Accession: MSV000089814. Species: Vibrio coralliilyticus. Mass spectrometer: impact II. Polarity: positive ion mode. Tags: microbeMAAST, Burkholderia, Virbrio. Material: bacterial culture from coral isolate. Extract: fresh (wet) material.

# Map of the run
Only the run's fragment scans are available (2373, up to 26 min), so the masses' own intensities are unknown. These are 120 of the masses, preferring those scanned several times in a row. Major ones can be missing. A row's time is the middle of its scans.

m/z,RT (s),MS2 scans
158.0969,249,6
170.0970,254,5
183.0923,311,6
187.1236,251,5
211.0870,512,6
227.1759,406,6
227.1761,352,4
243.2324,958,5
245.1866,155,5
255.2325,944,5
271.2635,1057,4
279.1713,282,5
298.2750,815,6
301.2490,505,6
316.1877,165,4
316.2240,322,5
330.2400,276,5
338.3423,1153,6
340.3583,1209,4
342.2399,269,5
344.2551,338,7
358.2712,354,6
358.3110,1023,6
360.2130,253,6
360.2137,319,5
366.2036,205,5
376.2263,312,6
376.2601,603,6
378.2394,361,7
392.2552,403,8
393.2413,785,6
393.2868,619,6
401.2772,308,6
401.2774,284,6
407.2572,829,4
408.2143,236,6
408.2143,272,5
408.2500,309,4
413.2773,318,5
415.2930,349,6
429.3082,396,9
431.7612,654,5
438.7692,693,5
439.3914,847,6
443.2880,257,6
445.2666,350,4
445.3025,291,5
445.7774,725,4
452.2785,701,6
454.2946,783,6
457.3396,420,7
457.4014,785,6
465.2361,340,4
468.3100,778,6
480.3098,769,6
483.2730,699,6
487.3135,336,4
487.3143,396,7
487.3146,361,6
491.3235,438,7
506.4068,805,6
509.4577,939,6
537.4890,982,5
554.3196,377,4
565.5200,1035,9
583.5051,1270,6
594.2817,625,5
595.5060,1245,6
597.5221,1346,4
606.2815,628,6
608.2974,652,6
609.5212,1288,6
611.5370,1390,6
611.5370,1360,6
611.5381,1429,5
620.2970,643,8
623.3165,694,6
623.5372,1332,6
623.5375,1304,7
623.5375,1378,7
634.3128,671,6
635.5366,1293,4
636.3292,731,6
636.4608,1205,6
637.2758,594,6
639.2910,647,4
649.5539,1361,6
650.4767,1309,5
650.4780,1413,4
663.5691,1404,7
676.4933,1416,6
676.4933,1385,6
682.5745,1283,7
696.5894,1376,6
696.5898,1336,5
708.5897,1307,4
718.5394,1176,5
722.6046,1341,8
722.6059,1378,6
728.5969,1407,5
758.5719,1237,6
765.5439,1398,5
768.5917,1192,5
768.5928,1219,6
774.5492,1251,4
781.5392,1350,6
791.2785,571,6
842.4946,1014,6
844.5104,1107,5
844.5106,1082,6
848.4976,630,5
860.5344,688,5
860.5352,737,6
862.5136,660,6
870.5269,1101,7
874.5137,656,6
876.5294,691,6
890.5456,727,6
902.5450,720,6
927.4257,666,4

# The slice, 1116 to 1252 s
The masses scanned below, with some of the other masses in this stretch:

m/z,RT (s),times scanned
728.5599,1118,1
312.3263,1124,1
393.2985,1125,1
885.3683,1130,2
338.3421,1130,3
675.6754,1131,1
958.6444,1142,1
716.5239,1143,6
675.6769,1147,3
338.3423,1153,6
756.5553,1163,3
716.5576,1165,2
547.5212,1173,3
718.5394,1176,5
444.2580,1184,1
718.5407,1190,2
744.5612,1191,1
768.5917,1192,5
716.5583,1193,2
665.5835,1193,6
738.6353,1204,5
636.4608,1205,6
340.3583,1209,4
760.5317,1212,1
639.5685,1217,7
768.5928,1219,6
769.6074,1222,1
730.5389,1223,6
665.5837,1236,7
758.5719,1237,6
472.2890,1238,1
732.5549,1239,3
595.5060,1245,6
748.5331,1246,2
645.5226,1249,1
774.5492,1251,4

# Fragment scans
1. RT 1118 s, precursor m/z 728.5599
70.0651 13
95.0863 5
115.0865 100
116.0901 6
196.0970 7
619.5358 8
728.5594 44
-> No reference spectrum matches. Formula: undetermined. Low-mass fragments fit 115.0865 C5H11N2O+, 70.0651 C4H8N+.

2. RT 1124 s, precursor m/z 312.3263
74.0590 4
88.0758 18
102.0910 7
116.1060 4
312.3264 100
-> Ion C20H42NO+, likely [M+H]+ of C20H41NO; structure open. Confidence 1.00.
Ranked candidates for C20H41NO [M+H]+:
- Icosanamide, CCCCCCCCCCCCCCCCCCCC(N)=O (0.46)
- something else (0.54)
Peak assignments:
- 312.3264 precursor
- 116.1060 C6H14NO+
- 102.0910 C5H12NO+
- 88.0758 C4H10NO+
- 74.0590 C3H8NO+

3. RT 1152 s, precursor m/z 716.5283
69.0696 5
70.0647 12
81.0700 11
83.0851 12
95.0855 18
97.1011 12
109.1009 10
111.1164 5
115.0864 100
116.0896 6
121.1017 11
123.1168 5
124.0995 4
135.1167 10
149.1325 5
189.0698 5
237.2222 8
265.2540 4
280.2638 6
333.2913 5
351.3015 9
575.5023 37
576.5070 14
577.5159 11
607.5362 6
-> The ion is C39H75NO8P+. Confidence 0.99. Likely class: Glycerophospholipids.
Peak assignments:
- 575.5023 C37H67O4+
- 351.3015 C19H44O3P+
- 280.2638 C18H34NO+
- 189.0698 C15H9+
- 149.1325 C11H17+
- 135.1167 C10H15+
- 123.1168 C9H15+
- 121.1017 C9H13+
- 111.1164 C8H15+
- 109.1009 C8H13+
- 97.1011 C7H13+
- 95.0855 C7H11+
- 83.0851 C6H11+
- 81.0700 C6H9+
- 70.0647 C4H8N+
- 69.0696 C5H9+

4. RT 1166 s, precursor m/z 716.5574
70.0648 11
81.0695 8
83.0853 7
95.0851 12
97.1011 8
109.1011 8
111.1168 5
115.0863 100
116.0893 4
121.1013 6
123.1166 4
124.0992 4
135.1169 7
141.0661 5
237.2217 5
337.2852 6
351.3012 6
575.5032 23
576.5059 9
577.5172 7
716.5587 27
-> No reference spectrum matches. Formula: undetermined. Low-mass fragments fit 135.1169 C10H15+, 121.1013 C9H13+, 115.0863 C5H11N2O+, 109.1011 C8H13+, 97.1011 C7H13+, 95.0851 C7H11+, 83.0853 C6H11+, 81.0695 C6H9+, 70.0648 C4H8N+.

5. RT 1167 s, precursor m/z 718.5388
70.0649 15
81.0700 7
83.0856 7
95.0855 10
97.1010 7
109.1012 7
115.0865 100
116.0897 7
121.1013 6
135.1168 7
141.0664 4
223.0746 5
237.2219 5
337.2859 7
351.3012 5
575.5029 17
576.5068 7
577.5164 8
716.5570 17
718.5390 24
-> The ion is C39H77NO8P+. This scan alone may not settle the call. Some main peaks are unassigned, so the spectrum may be mixed.

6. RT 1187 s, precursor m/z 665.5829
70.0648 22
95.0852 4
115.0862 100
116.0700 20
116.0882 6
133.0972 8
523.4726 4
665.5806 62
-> Tentatively CCCCCCCCCC=CCCCCCCCCCC(=O)OC(CCCCCC)CCCCCCC(=O)NC(CCCN)C(=O)O or a related isomer (C40H76N2O5, [M+H]+). Confidence 0.52. Likely class: Carboxylic acids and derivatives.
Peak assignments:
- 665.5806 precursor
- 523.4726 C33H63O4+
- 133.0972 C5H13N2O2+
- 116.0700 C5H10NO2+
- 115.0862 C5H11N2O+
- 95.0852 C7H11+
- 70.0648 C4H8N+

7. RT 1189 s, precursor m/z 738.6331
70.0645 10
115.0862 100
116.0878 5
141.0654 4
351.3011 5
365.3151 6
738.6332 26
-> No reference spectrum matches. Formula: undetermined. Low-mass fragments fit 115.0862 C5H11N2O+, 70.0645 C4H8N+.

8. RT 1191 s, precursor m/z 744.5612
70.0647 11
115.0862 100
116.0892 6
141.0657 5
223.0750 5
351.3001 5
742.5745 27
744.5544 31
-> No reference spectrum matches. Formula: undetermined. Low-mass fragments fit 115.0862 C5H11N2O+, 70.0647 C4H8N+.

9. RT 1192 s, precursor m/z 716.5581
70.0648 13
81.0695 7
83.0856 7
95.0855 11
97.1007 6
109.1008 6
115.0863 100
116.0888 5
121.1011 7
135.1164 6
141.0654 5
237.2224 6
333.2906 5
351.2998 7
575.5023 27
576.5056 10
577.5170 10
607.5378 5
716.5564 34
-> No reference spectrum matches. Tentative formulas, best first: C42H74N3O6+ 0.19. Low-mass fragments fit 135.1164 C10H15+, 121.1011 C9H13+, 115.0863 C5H11N2O+, 109.1008 C8H13+, 97.1007 C7H13+, 95.0855 C7H11+, 83.0856 C6H11+, 81.0695 C6H9+, 70.0648 C4H8N+.

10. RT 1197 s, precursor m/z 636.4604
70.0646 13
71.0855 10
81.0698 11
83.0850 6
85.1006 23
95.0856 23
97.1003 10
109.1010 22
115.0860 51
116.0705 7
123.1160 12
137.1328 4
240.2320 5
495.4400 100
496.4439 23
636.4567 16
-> PE 28:0, C33H66NO8P, [M+H]+; phosphatidylethanolamine by its class-specific fragments. Sum composition; the individual chains are not resolved.
Peak assignments:
- 636.4567 precursor
- 495.4400 C31H59O4+
- 240.2320 C15H30NO+
- 137.1328 C10H17+
- 123.1160 C9H15+
- 116.0705 C5H10NO2+
- 109.1010 C8H13+
- 97.1003 C7H13+
- 95.0856 C7H11+
- 85.1006 C6H13+
- 83.0850 C6H11+
- 81.0698 C6H9+
- 71.0855 C5H11+
- 70.0646 C4H8N+

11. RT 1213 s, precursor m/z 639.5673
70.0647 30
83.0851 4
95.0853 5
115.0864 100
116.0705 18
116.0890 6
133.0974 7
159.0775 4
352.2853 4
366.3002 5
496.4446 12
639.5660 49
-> Ion C38H75N2O5+, likely [M+H]+ of C38H74N2O5; structure open. Confidence 0.98. Likely class: Carboxylic acids and derivatives.
Ranked candidates for C38H74N2O5 [M+H]+:
- CCCCCCCCCCCCCCCCC(=O)OC(CCCCCCCCCCCCC)CC(=O)NC(CCCN)C(=O)O (in silico) (0.08)
- CCCCCCCCCCCCCCCCC(=O)OC(CCCCCCCC)CCCCCCC(=O)NC(CCCN)C(=O)O (0.03)
- CC(C)CCCCCCCCCCCCCC(=O)OC(CCCCCCCCCCC(C)C)CC(=O)NC(CCCN)C(=O)O (in silico) (0.03)
- something else (0.86)
Peak assignments:
- 639.5660 precursor
- 366.3002 C22H40NO3+
- 352.2853 C21H38NO3+
- 133.0974 C5H13N2O2+
- 116.0705 C5H10NO2+
- 115.0864 C5H11N2O+
- 95.0853 C7H11+
- 83.0851 C6H11+
- 70.0647 C4H8N+

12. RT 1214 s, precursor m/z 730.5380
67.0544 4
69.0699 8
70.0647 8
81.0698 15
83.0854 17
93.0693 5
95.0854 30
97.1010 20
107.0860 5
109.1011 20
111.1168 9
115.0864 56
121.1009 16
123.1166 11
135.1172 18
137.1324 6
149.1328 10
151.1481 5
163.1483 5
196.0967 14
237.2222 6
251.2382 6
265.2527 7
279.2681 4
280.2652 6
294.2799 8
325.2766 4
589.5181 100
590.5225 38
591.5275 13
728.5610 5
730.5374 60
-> Lipid: PE 35:2 (C40H76NO8P, [M+H]+). Only the total of carbons and double bonds is known.
Peak assignments:
- 730.5374 precursor
- 589.5181 C38H69O4+
- 294.2799 C19H36NO+
- 279.2681 C19H35O+
- 265.2527 C18H33O+
- 196.0967 C10H14NO3+
- 163.1483 C12H19+
- 151.1481 C11H19+
- 149.1328 C11H17+
- 137.1324 C10H17+
- 135.1172 C10H15+
- 123.1166 C9H15+
- 121.1009 C9H13+
- 111.1168 C8H15+
- 109.1011 C8H13+
- 107.0860 C8H11+
- 97.1010 C7H13+
- 95.0854 C7H11+
- 93.0693 C7H9+
- 83.0854 C6H11+
- 81.0698 C6H9+
- 70.0647 C4H8N+
- 69.0699 C5H9+
- 67.0544 C5H7+

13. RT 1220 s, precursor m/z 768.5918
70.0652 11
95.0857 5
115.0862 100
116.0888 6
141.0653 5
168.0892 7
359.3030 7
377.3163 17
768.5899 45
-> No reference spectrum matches. Formula: undetermined. Low-mass fragments fit 141.0653 C6H9N2O2+, 115.0862 C5H11N2O+, 95.0857 C7H11+, 70.0652 C4H8N+.

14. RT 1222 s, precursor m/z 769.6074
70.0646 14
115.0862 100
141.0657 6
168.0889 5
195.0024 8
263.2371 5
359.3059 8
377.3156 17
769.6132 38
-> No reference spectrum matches. Formula: undetermined. Low-mass fragments fit 141.0657 C6H9N2O2+, 115.0862 C5H11N2O+, 70.0646 C4H8N+.

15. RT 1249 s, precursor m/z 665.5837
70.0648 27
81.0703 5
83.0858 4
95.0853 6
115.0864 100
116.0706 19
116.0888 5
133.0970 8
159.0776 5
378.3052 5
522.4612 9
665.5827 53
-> Tentatively CCCCCCCCCC=CCCCCCCCCCC(=O)OC(CCCCCC)CCCCCCC(=O)NC(CCCN)C(=O)O or a related isomer (C40H76N2O5, [M+H]+). Confidence 0.53. Likely class: Carboxylic acids and derivatives.
Peak assignments:
- 665.5827 precursor
- 133.0970 C5H13N2O2+
- 116.0706 C5H10NO2+
- 115.0864 C5H11N2O+
- 95.0853 C7H11+
- 83.0858 C6H11+
- 81.0703 C6H9+
- 70.0648 C4H8N+

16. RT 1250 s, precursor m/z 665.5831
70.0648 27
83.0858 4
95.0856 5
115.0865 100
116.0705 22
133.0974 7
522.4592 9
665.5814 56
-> Tentatively CCCCCCCCCC=CCCCCCCCCCC(=O)OC(CCCCCC)CCCCCCC(=O)NC(CCCN)C(=O)O or a related isomer (C40H76N2O5, [M+H]+). Confidence 0.52. Likely class: Carboxylic acids and derivatives.
Peak assignments:
- 665.5814 precursor
- 133.0974 C5H13N2O2+
- 116.0705 C5H10NO2+
- 115.0865 C5H11N2O+
- 95.0856 C7H11+
- 83.0858 C6H11+
- 70.0648 C4H8N+

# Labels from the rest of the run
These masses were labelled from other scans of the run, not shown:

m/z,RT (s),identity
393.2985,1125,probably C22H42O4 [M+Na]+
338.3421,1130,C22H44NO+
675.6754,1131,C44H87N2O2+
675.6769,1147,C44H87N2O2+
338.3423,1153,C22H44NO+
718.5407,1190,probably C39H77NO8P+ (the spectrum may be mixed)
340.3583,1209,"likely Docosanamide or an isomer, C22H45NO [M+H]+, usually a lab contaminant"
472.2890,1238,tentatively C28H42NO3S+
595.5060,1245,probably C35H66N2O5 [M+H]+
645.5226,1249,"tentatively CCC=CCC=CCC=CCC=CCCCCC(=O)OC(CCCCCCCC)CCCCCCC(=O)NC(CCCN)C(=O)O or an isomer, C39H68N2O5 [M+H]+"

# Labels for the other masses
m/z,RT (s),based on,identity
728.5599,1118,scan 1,unknown
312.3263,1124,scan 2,probably C20H41NO [M+H]+
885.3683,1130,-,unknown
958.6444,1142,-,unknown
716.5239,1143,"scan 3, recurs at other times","C39H75NO8P+ (perhaps background, or a peak's tail)"
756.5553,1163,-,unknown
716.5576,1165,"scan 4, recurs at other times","unknown (perhaps background, or a peak's tail)"
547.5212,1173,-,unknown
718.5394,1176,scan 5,probably C39H77NO8P+ (the spectrum may be mixed)
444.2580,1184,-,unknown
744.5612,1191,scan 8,unknown
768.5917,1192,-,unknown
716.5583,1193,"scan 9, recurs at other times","unknown (perhaps background, or a peak's tail)"
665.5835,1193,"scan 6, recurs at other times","tentatively CCCCCCCCCC=CCCCCCCCCCC(=O)OC(CCCCCC)CCCCCCC(=O)NC(CCCN)C(=O)O or an isomer, C40H76N2O5 [M+H]+ (perhaps background, or a peak's tail)"
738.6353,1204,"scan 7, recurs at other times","unknown (perhaps background, or a peak's tail)"
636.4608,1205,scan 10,"PE 28:0, C33H66NO8P [M+H]+"
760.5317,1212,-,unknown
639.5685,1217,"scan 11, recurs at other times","probably C38H74N2O5 [M+H]+ (perhaps background, or a peak's tail)"
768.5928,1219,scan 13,unknown
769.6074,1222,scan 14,unknown
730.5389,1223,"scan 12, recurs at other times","PE 35:2, C40H76NO8P [M+H]+ (perhaps background, or a peak's tail)"
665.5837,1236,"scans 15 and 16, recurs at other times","tentatively CCCCCCCCCC=CCCCCCCCCCC(=O)OC(CCCCCC)CCCCCCC(=O)NC(CCCN)C(=O)O or an isomer, C40H76N2O5 [M+H]+ (perhaps background, or a peak's tail)"
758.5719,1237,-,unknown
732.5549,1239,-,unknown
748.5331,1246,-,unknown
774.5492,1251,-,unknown